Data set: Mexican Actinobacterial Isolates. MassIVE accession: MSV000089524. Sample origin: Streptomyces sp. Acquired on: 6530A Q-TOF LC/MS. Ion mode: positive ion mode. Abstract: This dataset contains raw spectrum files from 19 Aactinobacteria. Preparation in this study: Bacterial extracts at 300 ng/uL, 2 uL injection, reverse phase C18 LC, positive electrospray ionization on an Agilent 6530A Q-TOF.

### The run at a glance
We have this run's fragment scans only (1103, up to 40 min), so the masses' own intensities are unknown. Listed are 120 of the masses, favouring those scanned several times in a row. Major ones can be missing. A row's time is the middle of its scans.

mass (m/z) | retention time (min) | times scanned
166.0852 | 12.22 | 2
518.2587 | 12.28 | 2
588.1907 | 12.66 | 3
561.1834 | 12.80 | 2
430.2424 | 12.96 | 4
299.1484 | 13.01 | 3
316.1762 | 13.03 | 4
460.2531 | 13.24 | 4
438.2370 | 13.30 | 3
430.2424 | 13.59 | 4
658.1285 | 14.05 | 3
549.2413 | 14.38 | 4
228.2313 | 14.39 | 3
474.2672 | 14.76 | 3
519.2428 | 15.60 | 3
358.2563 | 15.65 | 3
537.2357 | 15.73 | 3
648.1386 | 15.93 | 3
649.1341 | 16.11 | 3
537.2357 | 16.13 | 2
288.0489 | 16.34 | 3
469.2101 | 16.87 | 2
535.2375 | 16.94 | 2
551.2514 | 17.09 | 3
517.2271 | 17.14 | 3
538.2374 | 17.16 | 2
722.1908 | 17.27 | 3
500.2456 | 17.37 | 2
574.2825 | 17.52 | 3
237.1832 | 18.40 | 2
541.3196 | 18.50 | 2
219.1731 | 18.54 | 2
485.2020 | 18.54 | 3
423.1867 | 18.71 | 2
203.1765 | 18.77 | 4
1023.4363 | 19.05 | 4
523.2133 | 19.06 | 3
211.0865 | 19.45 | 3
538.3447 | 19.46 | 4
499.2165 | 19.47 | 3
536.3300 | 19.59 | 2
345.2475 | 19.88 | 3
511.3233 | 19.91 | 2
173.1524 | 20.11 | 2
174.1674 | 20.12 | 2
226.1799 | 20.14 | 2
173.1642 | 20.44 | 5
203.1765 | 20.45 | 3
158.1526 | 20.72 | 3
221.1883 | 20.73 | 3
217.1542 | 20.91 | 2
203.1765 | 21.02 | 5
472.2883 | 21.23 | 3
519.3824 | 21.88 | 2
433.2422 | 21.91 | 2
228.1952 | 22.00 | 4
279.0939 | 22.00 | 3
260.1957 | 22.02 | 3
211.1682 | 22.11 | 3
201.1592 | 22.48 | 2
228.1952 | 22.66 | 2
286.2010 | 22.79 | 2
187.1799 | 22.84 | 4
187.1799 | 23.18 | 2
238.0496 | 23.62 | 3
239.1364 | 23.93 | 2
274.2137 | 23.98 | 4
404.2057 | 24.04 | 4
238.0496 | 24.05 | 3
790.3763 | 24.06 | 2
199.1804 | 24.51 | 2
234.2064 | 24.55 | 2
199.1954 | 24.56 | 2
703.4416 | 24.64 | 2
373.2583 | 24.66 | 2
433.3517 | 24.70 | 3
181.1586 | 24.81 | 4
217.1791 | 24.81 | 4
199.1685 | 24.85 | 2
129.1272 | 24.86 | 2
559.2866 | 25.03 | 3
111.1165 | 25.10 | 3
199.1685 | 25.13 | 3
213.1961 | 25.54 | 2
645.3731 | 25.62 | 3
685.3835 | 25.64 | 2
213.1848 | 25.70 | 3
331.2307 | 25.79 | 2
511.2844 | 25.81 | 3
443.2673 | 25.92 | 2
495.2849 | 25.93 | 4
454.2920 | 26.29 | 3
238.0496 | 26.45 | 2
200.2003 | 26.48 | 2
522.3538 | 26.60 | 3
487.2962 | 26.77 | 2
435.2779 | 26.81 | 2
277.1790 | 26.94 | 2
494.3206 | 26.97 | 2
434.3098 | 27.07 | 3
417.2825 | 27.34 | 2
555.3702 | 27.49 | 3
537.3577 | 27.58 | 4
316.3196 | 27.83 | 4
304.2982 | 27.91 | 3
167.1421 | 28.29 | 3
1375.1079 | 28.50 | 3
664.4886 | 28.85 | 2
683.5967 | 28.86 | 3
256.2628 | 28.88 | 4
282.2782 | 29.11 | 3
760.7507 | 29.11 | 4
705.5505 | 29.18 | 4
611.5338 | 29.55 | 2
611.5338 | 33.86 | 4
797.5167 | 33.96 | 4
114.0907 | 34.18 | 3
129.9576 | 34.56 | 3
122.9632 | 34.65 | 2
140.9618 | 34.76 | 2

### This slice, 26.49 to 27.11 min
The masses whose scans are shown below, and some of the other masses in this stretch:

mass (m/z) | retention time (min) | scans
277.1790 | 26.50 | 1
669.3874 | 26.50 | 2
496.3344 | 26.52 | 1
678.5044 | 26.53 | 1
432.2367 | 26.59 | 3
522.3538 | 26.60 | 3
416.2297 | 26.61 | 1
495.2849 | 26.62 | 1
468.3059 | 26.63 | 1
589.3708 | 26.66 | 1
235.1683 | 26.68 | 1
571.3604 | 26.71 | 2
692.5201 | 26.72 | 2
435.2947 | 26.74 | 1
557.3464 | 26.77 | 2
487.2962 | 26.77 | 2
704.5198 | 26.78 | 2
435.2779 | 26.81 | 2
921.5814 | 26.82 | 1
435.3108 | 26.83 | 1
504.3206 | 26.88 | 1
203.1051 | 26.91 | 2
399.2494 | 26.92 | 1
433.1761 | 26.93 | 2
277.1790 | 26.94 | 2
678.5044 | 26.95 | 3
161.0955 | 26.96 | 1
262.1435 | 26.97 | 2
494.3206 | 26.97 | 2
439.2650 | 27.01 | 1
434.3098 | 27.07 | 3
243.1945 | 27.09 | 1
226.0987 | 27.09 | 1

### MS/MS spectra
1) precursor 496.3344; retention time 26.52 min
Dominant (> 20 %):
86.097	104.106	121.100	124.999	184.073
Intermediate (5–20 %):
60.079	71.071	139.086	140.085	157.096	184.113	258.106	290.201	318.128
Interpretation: Ion formula C24H51NO7P+; adduct and structure open. (p = 1.00). Likely class: Glycerophospholipids.
Peaks:
  m/z 60.079 C3H10N+
  m/z 86.097 C5H12N+
  m/z 104.106 C5H14NO+
  m/z 121.100 C9H13+
  m/z 124.999 C2H6O4P+
  m/z 184.113 C13H14N+

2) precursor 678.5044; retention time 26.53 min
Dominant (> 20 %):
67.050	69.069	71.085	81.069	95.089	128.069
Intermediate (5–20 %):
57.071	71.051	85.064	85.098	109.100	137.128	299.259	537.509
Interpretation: Ion formula C36H73NO8P+; adduct and structure open. (p = 0.98). Likely class: Glycerophospholipids.
Peaks:
  m/z 57.071 C4H9+
  m/z 69.069 C5H9+
  m/z 71.051 C4H7O+
  m/z 71.085 C5H11+
  m/z 81.069 C6H9+
  m/z 85.064 C5H9O+
  m/z 109.100 C8H13+
  m/z 128.069 C6H10NO2+
  m/z 299.259 C18H35O3+

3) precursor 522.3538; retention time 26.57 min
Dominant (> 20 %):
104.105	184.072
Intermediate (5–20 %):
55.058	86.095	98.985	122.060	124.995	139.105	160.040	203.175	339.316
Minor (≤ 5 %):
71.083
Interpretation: Ion formula C26H53NO7P+; adduct and structure open. (p = 1.00). Likely class: Glycerophospholipids.
Peaks:
  m/z 86.095 C5H12N+
  m/z 98.985 H4O4P+
  m/z 122.060 C7H8NO+
  m/z 160.040 C9H6NO2+
  m/z 184.072 C5H15NO4P+

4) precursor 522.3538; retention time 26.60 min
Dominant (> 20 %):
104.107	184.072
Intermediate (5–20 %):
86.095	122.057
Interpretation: LPC 18:1, C26H52NO7P, [M+H]+; lysophosphatidylcholine by its class-specific fragments.
Peaks:
  m/z 86.095 C5H12N+
  m/z 104.107 C5H14NO+
  m/z 184.072 C5H15NO4P+

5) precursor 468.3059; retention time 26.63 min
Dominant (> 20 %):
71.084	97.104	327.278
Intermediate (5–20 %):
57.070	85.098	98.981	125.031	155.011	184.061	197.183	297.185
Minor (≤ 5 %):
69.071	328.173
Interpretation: Tentative composition C22H47NO7P+. (p = 0.83). Likely class: Glycerophospholipids. This scan alone may not settle the call.
Peaks:
  m/z 57.070 C4H9+
  m/z 69.071 C5H9+
  m/z 71.084 C5H11+
  m/z 184.061 C8H10NO4+
  m/z 297.185 C13H30O5P+

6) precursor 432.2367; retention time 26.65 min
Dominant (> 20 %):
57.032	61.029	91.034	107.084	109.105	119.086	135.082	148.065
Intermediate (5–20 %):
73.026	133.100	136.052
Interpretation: Tentative composition C24H34NO6+. (p = 0.84).
Peaks:
  m/z 57.032 C3H5O+
  m/z 61.029 C2H5O2+
  m/z 107.084 C8H11+
  m/z 119.086 C9H11+
  m/z 133.100 C10H13+
  m/z 135.082 C9H11O+

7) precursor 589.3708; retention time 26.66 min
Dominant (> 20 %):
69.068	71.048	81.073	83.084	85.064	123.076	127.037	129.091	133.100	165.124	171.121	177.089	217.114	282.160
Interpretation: Small ions: 83.084 C6H11+, 69.068 C5H9+.

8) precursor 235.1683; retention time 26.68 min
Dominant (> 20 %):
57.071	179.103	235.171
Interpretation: [M+H]+ of C15H22O2, probably 3,5-Ditert-butyl-4-hydroxybenzaldehyde, CC(C)(C)c1cc(C=O)cc(C(C)(C)C)c1O. (p = 0.88).
Peaks:
  m/z 57.071 C4H9+
  m/z 235.171 precursor
Chance of each structure for C15H22O2 [M+H]+:
  3,5-Ditert-butyl-4-hydroxybenzaldehyde, CC(C)(C)c1cc(C=O)cc(C(C)(C)C)c1O (0.88)
  3,5-Di-tert-butylsalicylaldehyde, CC(C)(C)c1cc(C=O)c(O)c(C(C)(C)C)c1 (0.06)
  something else (0.06)

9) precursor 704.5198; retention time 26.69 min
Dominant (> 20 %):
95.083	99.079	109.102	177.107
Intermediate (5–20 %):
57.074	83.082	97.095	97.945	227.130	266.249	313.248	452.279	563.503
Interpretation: Tentative composition C38H75NO8P+. Much of the strong signal is not assigned to this ion.

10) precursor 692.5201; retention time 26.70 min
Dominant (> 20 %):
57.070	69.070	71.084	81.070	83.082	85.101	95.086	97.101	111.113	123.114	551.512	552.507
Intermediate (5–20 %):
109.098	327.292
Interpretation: Probably PE 32:0, C37H74NO8P, as [M+H]+. (p = 0.78).
Peaks:
  m/z 57.070 C4H9+
  m/z 69.070 C5H9+
  m/z 71.084 C5H11+
  m/z 81.070 C6H9+
  m/z 85.101 C6H13+
  m/z 95.086 C7H11+
  m/z 97.101 C7H13+

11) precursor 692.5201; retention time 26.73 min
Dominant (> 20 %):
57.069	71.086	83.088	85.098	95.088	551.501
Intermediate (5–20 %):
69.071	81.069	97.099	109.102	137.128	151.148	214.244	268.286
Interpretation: Ion formula C37H75NO8P+; adduct and structure open. (p = 0.96). Likely class: Glycerophospholipids. This scan alone may not settle the call.
Peaks:
  m/z 57.069 C4H9+
  m/z 69.071 C5H9+
  m/z 71.086 C5H11+
  m/z 81.069 C6H9+
  m/z 109.102 C8H13+
  m/z 151.148 C11H19+
  m/z 551.501 C35H67O4+

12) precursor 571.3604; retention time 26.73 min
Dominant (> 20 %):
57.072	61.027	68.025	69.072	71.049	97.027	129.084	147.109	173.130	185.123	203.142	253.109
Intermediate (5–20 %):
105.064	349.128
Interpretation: Small ions: 105.064 C3H9N2O2+, 61.027 C2H5O2+.

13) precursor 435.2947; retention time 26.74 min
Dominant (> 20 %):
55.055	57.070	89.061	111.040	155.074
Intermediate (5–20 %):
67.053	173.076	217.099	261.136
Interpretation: [M+H]+ of C22H42O8, probably Bis[2-(2-butoxyethoxy)ethyl] hexandioate, CCCCOCCOCCOC(=O)CCCCC(=O)OCCOCCOCCCC. (p = 0.78). Likely class: Organooxygen compounds.
Peaks:
  m/z 55.055 C4H7+
  m/z 57.070 C4H9+
  m/z 67.053 C5H7+
  m/z 89.061 C4H9O2+
  m/z 261.136 C12H21O6+
Chance of each structure for C22H42O8 [M+H]+:
  Bis[2-(2-butoxyethoxy)ethyl] hexandioate, CCCCOCCOCCOC(=O)CCCCC(=O)OCCOCCOCCCC (0.78)
  bis[2-[2-(2-methylpropoxy)ethoxy]ethyl] hexanedioate, CC(C)COCCOCCOC(=O)CCCCC(=O)OCCOCCOCC(C)C (0.03)
  something else (0.19)

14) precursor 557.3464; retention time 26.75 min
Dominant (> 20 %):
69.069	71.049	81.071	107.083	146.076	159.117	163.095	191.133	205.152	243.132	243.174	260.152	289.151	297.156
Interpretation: Small ions: 81.071 C6H9+, 69.069 C5H9+.

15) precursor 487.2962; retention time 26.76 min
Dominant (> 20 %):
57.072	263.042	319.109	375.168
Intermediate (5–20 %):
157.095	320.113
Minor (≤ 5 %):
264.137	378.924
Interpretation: Tentative composition C29H44O4P+. This ion alone may not settle the call. (p = 0.67).
Peaks:
  m/z 319.109 C17H20O4P+
  m/z 375.168 C21H28O4P+

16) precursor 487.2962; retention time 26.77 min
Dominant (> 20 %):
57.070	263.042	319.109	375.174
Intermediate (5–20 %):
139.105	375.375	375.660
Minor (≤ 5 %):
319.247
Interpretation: C29H44O4P+; most likely C29H43O4P as [M+H]+. No structure assigned. (p = 0.87). Likely class: Organic phosphoric acids and derivatives.
Peaks:
  m/z 57.070 C4H9+
  m/z 319.109 C17H20O4P+
  m/z 375.174 C21H28O4P+
Chance of each structure for C29H43O4P [M+H]+:
  CC(C)(C)c1cc2c(c(C(C)(C)C)c1)OP(=O)(O)Oc1c(cc(C(C)(C)C)cc1C(C)(C)C)C2 (0.53)
  CC(C)(C)c1ccc2c(C(C)(C)C)c1Cc1c(C(C)(C)C)ccc(c1C(C)(C)C)OP(=O)(O)O2 (0.04)
  COP1(=O)Oc2c(cc(C(C)(C)C)cc2C(C)(C)C)-c2cc(C(C)(C)C)cc(C(C)(C)C)c2O1 (0.04)
  CC(C)(C)c1cc2c(c(C(C)(C)C)c1)Cc1c(cc(C(C)(C)C)cc1C(C)(C)C)OP(=O)(O)O2 (0.04)
  something else (0.35)

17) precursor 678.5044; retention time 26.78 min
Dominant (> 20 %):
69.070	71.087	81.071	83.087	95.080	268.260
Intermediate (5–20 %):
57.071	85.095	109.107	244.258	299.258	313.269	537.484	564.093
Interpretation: Ion formula C36H73NO8P+; adduct and structure open. (p = 0.94). Likely class: Glycerophospholipids. This scan alone may not settle the call.
Peaks:
  m/z 57.071 C4H9+
  m/z 69.070 C5H9+
  m/z 71.087 C5H11+
  m/z 81.071 C6H9+
  m/z 83.087 C6H11+
  m/z 299.258 C18H35O3+
  m/z 537.484 C34H65O4+

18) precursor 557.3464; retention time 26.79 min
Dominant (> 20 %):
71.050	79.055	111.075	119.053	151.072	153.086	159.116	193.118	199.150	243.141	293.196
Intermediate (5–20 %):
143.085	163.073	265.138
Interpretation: Small ions: 79.055 C6H7+.

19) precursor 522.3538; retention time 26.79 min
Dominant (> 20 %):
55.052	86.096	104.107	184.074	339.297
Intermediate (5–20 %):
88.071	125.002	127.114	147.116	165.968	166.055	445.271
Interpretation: Fragments are those of a lysophosphatidylcholine. Mass fits LPC 18:1, C26H52NO7P, as [M+H]+.
Peaks:
  m/z 55.052 C4H7+
  m/z 86.096 C5H12N+
  m/z 104.107 C5H14NO+
  m/z 147.116 C11H15+
  m/z 445.271 C23H42O6P+

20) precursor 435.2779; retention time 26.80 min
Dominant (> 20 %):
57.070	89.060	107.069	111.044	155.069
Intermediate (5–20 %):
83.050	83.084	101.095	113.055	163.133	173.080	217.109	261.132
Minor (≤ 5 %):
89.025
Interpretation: Small ions: 107.069 C4H11O3+, 89.060 C4H9O2+, 83.084 C6H11+, 57.070 C4H9+. Possible markers: 89.060 (polyethylene glycol unit).

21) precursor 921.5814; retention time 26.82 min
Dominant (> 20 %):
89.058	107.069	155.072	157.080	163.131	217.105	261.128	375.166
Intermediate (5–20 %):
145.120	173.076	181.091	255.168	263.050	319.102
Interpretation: Small ions: 163.131 C8H19O3+, 107.069 C4H11O3+, 89.058 C4H9O2+. Possible markers: 89.058 (polyethylene glycol unit).

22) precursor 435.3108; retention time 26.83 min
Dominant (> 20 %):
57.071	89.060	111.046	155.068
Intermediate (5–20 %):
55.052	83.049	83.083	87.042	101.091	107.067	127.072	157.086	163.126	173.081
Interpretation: Small ions: 89.060 C4H9O2+, 57.071 C4H9+, 55.052 C4H7+. Possible markers: 89.060 (polyethylene glycol unit).

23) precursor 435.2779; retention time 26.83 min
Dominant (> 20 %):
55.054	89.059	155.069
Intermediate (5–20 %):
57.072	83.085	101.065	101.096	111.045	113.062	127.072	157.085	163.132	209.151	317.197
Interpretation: Small ions: 89.059 C4H9O2+, 83.085 C6H11+, 55.054 C4H7+. Possible markers: 89.059 (polyethylene glycol unit).

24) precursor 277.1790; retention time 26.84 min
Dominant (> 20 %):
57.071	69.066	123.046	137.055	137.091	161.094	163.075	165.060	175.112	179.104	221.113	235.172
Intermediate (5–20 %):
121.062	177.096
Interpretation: Tentative composition C17H25O3+. This scan alone may not settle the call. Much of the strong signal is not assigned to this ion.

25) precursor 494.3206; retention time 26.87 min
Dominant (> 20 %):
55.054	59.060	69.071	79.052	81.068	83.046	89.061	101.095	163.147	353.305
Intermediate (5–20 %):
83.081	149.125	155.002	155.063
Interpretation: Tentative composition C24H49NO7P+. (p = 0.53).
Peaks:
  m/z 55.054 C4H7+
  m/z 69.071 C5H9+
  m/z 101.095 C6H13O+
  m/z 163.147 C12H19+
  m/z 353.305 C22H41O3+

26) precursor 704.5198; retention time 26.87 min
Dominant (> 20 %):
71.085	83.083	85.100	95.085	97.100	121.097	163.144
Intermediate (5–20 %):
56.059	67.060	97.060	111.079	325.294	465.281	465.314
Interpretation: C38H75NO8P+; most likely C38H74NO8P as [M+H]+. No structure assigned. (p = 0.99). Likely class: Glycerophospholipids.
Peaks:
  m/z 71.085 C5H11+
  m/z 85.100 C6H13+
  m/z 95.085 C7H11+
  m/z 97.100 C7H13+
  m/z 111.079 C7H11O+

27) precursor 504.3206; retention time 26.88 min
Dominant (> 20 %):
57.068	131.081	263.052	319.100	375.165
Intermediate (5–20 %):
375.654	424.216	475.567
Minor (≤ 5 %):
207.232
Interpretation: Tentative composition C29H47NO4P+. This scan alone may not settle the call. Much of the strong signal is not assigned to this ion.

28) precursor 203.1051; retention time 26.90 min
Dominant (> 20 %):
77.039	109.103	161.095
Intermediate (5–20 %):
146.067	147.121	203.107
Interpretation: Tentative composition C13H15O2+. (p = 0.60).
Peaks:
  m/z 77.039 C6H5+
  m/z 161.095 C11H13O+ (loss of C2H2O)
  m/z 203.107 precursor

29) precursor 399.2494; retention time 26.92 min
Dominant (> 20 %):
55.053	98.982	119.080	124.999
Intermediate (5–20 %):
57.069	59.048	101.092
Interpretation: [M+H]+ of C18H39O7P; best candidate, uncertain: Tri(butoxyethyl)phosphate, CCCCOCCOP(=O)(OCCOCCCC)OCCOCCCC. (p = 0.61). Likely class: Organic phosphoric acids and derivatives.
Peaks:
  m/z 55.053 C4H7+
  m/z 57.069 C4H9+
  m/z 59.048 C3H7O+
  m/z 98.982 H4O4P+
  m/z 124.999 C2H6O4P+
Chance of each structure for C18H39O7P [M+H]+:
  Tri(butoxyethyl)phosphate, CCCCOCCOP(=O)(OCCOCCCC)OCCOCCCC (0.61)
  tris(4-ethoxybutyl) phosphate, CCOCCCCOP(=O)(OCCCCOCC)OCCCCOCC (0.05)
  tris(3-hydroxyhexyl) phosphate, CCCC(O)CCOP(=O)(OCCC(O)CCC)OCCC(O)CCC (0.04)
  something else (0.30)

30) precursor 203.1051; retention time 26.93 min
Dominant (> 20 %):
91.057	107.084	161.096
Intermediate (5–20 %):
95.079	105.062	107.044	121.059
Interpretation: Ion formula C13H15O2+; adduct and structure open. This scan alone may not settle the call. (p = 0.95).
Peaks:
  m/z 107.084 C8H11+ (loss of C5H4O2)
  m/z 161.096 C11H13O+ (loss of C2H2O)

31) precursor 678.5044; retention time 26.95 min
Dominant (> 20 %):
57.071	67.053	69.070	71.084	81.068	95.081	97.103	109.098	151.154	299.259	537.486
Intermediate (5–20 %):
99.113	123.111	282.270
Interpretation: Probably PE 31:0, C36H72NO8P, as [M+H]+. (p = 0.82).
Peaks:
  m/z 57.071 C4H9+
  m/z 67.053 C5H7+
  m/z 69.070 C5H9+
  m/z 71.084 C5H11+
  m/z 81.068 C6H9+
  m/z 97.103 C7H13+
  m/z 299.259 C18H35O3+
  m/z 537.486 C34H65O4+

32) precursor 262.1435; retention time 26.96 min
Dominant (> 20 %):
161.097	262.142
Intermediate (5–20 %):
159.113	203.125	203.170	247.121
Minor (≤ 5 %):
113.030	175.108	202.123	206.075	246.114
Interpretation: Tentative composition C15H20NO3+. (p = 0.52).
Peaks:
  m/z 161.097 C11H13O+
  m/z 202.123 C13H16NO+ (loss of C2H4O2)
  m/z 246.114 C14H16NO3+ (loss of CH4)
  m/z 262.142 precursor

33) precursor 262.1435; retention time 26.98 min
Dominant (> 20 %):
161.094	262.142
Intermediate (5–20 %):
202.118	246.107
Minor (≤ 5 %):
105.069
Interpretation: Ion formula C15H20NO3+; adduct and structure open. This ion alone may not settle the call.

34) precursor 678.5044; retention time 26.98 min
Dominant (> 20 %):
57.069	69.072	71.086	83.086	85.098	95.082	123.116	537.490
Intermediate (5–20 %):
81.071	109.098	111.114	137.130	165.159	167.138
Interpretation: PE 31:0, C36H72NO8P, [M+H]+; phosphatidylethanolamine by its class-specific fragments.
Peaks:
  m/z 57.069 C4H9+
  m/z 69.072 C5H9+
  m/z 71.086 C5H11+
  m/z 81.071 C6H9+
  m/z 83.086 C6H11+
  m/z 123.116 C9H15+
  m/z 537.490 C34H65O4+

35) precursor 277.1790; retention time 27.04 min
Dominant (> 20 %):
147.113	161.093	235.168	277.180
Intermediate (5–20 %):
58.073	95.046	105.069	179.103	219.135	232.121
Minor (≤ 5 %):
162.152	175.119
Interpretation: C17H25O3+; most likely C17H24O3 as [M+H]+. No structure assigned. This scan alone may not settle the call. (p = 0.80).
Peaks:
  m/z 105.069 C8H9+
  m/z 219.135 C14H19O2+ (loss of C3H6O)
  m/z 235.168 C15H23O2+ (loss of C2H2O)
  m/z 277.180 precursor
Chance of each structure for C17H24O3 [M+H]+:
  (2,6-ditert-butyl-4-formylphenyl) acetate, CC(=O)Oc1c(C(C)(C)C)cc(C=O)cc1C(C)(C)C (0.06)
  (2,4-ditert-butyl-6-formylphenyl) acetate, CC(=O)Oc1c(C=O)cc(C(C)(C)C)cc1C(C)(C)C (0.04)
  (3,6-ditert-butyl-2-formylphenyl) acetate, CC(=O)Oc1c(C(C)(C)C)ccc(C(C)(C)C)c1C=O (0.03)
  something else (0.87)

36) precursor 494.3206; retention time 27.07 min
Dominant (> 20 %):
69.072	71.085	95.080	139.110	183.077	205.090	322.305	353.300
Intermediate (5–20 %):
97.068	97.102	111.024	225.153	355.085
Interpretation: Losses from the precursor: C2H8NO4P to 353.300. Small ions: 97.102 C7H13+, 71.085 C5H11+.

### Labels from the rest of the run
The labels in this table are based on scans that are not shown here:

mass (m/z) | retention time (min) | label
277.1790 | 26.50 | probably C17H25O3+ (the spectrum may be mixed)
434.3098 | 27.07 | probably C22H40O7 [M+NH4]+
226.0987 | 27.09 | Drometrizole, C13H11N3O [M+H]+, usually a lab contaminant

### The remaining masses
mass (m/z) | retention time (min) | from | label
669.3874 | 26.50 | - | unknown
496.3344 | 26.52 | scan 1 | C24H51NO7P+
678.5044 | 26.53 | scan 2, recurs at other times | C36H73NO8P+ (perhaps background, or a peak's tail)
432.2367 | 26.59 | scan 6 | tentatively C24H34NO6+
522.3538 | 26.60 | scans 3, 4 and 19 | LPC 18:1, C26H52NO7P [M+H]+
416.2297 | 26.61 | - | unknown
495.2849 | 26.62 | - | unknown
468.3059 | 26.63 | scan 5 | tentatively C22H47NO7P+
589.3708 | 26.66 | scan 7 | unknown
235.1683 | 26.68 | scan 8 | likely 3,5-Ditert-butyl-4-hydroxybenzaldehyde, C15H22O2 [M+H]+, usually a lab contaminant
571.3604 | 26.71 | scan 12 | unknown
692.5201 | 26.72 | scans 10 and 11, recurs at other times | likely PE 32:0, C37H74NO8P [M+H]+ (perhaps background, or a peak's tail)
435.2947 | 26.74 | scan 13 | likely Bis[2-(2-butoxyethoxy)ethyl] hexandioate, C22H42O8 [M+H]+, usually a lab contaminant
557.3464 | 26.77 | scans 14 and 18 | unknown
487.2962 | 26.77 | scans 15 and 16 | probably C29H43O4P [M+H]+
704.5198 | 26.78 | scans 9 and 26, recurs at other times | probably C38H74NO8P [M+H]+ (perhaps background, or a peak's tail)
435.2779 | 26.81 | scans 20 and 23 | unknown
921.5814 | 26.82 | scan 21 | unknown
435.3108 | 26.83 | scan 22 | unknown
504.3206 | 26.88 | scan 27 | tentatively C29H47NO4P+ (the spectrum may be mixed)
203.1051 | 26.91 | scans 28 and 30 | tentatively C13H15O2+
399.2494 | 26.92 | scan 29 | tentatively Tri(butoxyethyl)phosphate, C18H39O7P [M+H]+, usually a lab contaminant
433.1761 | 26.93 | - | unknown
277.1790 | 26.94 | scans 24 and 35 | probably C17H24O3 [M+H]+
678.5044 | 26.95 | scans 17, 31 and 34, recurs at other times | likely PE 31:0, C36H72NO8P [M+H]+ (perhaps background, or a peak's tail)
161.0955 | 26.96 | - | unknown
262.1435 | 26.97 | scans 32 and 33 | tentatively C15H20NO3+
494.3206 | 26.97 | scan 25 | tentatively C24H49NO7P+
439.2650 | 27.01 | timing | probably [M+Na]+ of the molecule that gives 434.3098 (C22H40O7)
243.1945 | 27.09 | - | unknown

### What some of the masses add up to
- At 27.07 min, 2 masses probably come from one molecule, C22H40O7: 434.3098 [M+NH4]+ and 439.2650 [M+Na]+.